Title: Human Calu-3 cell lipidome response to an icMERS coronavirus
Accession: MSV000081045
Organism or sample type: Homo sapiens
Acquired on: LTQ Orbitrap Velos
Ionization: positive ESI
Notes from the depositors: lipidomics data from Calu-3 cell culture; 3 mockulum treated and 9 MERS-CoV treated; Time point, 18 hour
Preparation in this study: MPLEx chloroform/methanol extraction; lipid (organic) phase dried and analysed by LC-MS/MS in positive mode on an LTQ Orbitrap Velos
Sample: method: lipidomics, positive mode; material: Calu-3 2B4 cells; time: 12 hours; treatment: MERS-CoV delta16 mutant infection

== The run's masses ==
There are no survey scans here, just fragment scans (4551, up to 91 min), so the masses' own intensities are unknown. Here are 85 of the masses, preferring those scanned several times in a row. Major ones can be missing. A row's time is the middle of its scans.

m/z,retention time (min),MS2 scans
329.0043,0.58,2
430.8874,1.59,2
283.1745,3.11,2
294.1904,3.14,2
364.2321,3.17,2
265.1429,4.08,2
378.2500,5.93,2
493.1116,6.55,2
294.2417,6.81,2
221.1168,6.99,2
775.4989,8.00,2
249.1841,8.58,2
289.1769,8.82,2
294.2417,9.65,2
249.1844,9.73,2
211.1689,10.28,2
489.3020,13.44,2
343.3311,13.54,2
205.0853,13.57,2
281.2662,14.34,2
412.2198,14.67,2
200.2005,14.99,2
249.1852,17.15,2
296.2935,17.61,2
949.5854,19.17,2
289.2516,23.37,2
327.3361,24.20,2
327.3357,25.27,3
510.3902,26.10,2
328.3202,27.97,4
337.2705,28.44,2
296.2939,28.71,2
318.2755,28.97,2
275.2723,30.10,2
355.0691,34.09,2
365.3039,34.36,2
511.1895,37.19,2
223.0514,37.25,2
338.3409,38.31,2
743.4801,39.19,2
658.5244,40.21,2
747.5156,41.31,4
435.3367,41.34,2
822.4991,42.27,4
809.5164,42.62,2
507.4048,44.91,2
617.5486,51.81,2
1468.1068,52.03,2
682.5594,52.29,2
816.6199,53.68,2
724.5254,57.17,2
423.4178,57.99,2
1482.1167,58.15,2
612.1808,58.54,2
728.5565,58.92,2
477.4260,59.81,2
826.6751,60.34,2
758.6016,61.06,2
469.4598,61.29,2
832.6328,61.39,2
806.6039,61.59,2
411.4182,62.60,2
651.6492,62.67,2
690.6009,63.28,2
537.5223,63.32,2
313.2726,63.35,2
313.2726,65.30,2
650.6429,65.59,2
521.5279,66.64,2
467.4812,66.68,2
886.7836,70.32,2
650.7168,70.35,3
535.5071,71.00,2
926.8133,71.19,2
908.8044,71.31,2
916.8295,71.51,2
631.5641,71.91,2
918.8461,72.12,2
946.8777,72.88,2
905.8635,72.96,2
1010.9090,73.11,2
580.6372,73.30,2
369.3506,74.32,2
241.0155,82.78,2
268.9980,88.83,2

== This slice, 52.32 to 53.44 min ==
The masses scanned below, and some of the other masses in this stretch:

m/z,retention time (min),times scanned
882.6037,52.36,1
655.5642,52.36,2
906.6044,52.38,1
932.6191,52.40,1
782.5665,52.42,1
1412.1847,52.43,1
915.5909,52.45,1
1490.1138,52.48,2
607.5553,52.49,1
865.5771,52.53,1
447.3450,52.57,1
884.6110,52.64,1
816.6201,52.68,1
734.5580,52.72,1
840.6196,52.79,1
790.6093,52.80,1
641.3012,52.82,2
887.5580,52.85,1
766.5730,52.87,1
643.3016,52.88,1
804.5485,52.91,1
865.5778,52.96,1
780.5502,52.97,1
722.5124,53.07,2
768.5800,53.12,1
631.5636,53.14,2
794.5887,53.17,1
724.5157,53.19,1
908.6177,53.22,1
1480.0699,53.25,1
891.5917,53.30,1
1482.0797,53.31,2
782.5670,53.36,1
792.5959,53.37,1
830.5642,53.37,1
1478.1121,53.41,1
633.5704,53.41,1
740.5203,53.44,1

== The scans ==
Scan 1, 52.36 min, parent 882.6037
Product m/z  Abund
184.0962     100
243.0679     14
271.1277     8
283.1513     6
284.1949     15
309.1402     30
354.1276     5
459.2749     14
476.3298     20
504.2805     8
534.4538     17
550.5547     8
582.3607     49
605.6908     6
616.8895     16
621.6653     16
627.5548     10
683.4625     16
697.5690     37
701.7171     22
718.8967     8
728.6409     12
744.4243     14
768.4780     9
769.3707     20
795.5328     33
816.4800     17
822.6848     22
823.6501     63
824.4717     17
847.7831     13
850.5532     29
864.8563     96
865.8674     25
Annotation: Best ion formula, uncertain: C45H89NO13P+. This ion alone may not settle the call.

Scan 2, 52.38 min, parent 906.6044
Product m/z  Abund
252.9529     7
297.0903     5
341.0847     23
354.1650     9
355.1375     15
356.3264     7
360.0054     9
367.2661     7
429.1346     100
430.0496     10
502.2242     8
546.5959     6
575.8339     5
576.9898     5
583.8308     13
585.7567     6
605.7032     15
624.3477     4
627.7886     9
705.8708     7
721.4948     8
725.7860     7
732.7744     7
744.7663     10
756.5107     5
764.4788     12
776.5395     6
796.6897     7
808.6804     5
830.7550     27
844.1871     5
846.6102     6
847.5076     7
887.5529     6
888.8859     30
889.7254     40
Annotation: Best ion formula, uncertain: C47H89NO13P+. A better scan would help confirm this.

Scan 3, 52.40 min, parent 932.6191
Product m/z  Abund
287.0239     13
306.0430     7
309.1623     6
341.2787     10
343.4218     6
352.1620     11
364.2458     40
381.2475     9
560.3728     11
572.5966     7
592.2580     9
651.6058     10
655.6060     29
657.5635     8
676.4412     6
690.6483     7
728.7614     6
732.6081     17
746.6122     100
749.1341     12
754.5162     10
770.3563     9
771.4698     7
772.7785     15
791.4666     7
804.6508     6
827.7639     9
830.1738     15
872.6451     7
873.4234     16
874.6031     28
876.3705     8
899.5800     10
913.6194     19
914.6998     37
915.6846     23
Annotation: Best ion formula, uncertain: C49H91NO13P+.

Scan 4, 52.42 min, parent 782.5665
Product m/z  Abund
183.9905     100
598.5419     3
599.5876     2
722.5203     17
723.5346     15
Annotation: Best ion formula, uncertain: C44H81NO8P+.

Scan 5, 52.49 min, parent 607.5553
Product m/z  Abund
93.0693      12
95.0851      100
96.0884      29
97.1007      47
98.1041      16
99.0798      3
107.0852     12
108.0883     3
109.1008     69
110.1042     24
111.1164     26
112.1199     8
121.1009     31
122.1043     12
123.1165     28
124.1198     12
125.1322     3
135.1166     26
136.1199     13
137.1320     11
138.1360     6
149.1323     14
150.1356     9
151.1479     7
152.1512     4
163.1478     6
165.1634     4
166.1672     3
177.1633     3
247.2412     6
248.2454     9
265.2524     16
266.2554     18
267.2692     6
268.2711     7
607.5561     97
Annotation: Best ion formula, uncertain: C39H73O4+. What was isolated is the M+2 isotope of that ion.

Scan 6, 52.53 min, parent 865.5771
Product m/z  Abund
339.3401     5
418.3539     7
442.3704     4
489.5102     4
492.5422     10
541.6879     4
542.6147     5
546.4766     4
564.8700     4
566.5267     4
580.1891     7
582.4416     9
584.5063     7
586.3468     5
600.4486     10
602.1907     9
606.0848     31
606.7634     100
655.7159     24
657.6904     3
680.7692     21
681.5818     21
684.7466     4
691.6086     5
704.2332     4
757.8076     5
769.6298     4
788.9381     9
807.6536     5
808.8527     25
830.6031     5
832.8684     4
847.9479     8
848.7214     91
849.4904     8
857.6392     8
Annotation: Best ion formula, uncertain: C45H86O13P+. This ion alone may not settle the call. Some main peaks are unassigned, so the spectrum may be mixed.

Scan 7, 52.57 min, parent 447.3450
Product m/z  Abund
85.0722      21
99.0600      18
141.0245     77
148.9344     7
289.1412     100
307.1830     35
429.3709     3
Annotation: Best ion formula, uncertain: C28H47O4+. A better scan would help confirm this. Some main peaks are unassigned, so the spectrum may be mixed.

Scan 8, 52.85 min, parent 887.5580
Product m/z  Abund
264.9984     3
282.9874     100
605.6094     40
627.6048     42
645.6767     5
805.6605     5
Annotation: Best ion formula, uncertain: C45H85NaO13P+. A better scan would help confirm this.

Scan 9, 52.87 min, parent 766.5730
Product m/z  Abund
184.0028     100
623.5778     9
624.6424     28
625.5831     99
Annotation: Best ion formula, uncertain: C44H81NO7P+. Likely class: Glycerophospholipids.

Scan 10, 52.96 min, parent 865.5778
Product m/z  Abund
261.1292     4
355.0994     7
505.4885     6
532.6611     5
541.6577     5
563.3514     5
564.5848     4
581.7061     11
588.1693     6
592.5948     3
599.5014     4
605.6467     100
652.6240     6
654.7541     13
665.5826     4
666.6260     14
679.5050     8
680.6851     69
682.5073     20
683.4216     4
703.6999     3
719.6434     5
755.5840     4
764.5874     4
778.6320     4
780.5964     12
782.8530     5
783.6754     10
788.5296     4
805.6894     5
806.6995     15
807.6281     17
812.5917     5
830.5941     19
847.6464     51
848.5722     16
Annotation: Best ion formula, uncertain: C45H86O13P+. This ion alone may not settle the call. Some main peaks are unassigned, so the spectrum may be mixed.

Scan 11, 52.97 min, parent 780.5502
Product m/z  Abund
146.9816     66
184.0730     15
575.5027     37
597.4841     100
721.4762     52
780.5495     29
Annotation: C42H80NNaO8P+; most likely C42H80NO8P as [M+Na]+. No structure assigned.
Assigned peaks: 146.9816 = C2H5NaO4P+; 575.5027 = C37H67O4+; 721.4762 = C39H71NaO8P+ loss of C3H9N; 780.5495 = C42H80NNaO8P+ precursor

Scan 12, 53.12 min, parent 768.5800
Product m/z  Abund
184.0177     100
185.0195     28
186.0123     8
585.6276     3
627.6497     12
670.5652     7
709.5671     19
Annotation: Best ion formula, uncertain: C44H81NO7P+. What was isolated is the M+2 isotope of that ion.

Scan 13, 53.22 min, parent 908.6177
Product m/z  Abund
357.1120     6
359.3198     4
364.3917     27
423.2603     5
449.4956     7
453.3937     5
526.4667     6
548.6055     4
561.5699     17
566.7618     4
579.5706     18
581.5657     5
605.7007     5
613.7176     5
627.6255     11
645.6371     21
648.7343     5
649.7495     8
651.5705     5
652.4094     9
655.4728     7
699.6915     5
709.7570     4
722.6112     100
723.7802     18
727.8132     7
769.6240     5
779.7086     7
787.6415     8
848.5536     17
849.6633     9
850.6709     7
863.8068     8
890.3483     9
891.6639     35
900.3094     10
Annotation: Best ion formula, uncertain: C47H91NO13P+. This ion alone may not settle the call.
Assigned peaks: 357.1120 = C23H17O4+; 364.3917 = C25H50N+; 453.3937 = C28H53O4+; 579.5706 = C38H75O3+; 581.5657 = C41H73O+; 627.6255 = C40H83O4+; 651.5705 = C44H75O3+; 722.6112 = C40H84NO9+ loss of C7H7O4P

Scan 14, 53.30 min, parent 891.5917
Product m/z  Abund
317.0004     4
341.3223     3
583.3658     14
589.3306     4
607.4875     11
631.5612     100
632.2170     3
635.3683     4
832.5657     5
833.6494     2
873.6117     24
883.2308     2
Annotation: Best ion formula, uncertain: C47H88O13P+.

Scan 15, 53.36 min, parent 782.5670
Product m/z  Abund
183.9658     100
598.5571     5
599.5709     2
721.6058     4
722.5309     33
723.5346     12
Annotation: Best ion formula, uncertain: C44H81NO8P+. A better scan would help confirm this.

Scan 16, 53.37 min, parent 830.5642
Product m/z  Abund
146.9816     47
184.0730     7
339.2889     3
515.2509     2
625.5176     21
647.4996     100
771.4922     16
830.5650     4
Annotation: C46H82NNaO8P+; most likely C46H82NO8P as [M+Na]+. No structure assigned. Likely class: Glycerophospholipids.
Assigned peaks: 146.9816 = C2H5NaO4P+; 771.4922 = C43H73NaO8P+ loss of C3H9N; 830.5650 = C46H82NNaO8P+ precursor

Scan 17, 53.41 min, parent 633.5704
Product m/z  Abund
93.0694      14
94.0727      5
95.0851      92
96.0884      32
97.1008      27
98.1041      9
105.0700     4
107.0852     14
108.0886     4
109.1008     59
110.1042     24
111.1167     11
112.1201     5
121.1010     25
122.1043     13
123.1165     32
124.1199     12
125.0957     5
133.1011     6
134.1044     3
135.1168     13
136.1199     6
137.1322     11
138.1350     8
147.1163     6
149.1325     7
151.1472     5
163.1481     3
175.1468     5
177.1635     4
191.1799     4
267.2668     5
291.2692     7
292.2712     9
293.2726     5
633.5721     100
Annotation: Fragments with one fitting formula: 151.1472 C11H19+, 149.1325 C11H17+, 147.1163 C11H15+, 137.1322 C10H17+, 135.1168 C10H15+, 133.1011 C10H13+, 125.0957 C8H13O+, 123.1165 C9H15+, 121.1010 C9H13+, 111.1167 C8H15+, 109.1008 C8H13+, 107.0852 C8H11+, 97.1008 C7H13+, 95.0851 C7H11+, 93.0694 C7H9+.

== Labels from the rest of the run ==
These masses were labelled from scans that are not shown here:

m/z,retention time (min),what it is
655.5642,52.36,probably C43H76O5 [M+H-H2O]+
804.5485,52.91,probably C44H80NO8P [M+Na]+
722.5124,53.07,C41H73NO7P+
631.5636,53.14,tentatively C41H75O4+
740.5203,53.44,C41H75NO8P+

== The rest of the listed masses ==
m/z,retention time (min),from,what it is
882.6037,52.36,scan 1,tentatively C45H89NO13P+
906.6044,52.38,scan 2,tentatively C47H89NO13P+
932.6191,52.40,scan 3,tentatively C49H91NO13P+
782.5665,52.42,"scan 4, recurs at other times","tentatively C44H81NO8P+ (perhaps background, or a peak's tail)"
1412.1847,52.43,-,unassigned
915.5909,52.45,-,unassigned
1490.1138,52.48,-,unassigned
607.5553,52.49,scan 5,perhaps an isotope peak of C39H73O4+
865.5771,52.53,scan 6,tentatively C45H86O13P+ (the spectrum may be mixed)
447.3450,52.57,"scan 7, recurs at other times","tentatively C28H47O4+ (the spectrum may be mixed) (perhaps background, or a peak's tail)"
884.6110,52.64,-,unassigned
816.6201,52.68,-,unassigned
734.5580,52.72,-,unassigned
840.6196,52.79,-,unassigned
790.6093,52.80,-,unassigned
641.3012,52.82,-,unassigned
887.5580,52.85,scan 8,tentatively C45H85NaO13P+
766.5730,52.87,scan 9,tentatively C44H81NO7P+
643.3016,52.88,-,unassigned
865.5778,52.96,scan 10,tentatively C45H86O13P+ (the spectrum may be mixed)
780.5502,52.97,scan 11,probably C42H80NO8P [M+Na]+
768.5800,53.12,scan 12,perhaps an isotope peak of C44H81NO7P+
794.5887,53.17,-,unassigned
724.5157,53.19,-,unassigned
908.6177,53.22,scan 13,tentatively C47H91NO13P+
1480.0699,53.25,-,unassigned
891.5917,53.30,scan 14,tentatively C47H88O13P+
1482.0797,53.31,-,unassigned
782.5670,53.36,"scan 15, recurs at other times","tentatively C44H81NO8P+ (perhaps background, or a peak's tail)"
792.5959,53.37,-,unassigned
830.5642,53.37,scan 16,probably C46H82NO8P [M+Na]+
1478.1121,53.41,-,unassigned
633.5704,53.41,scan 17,unassigned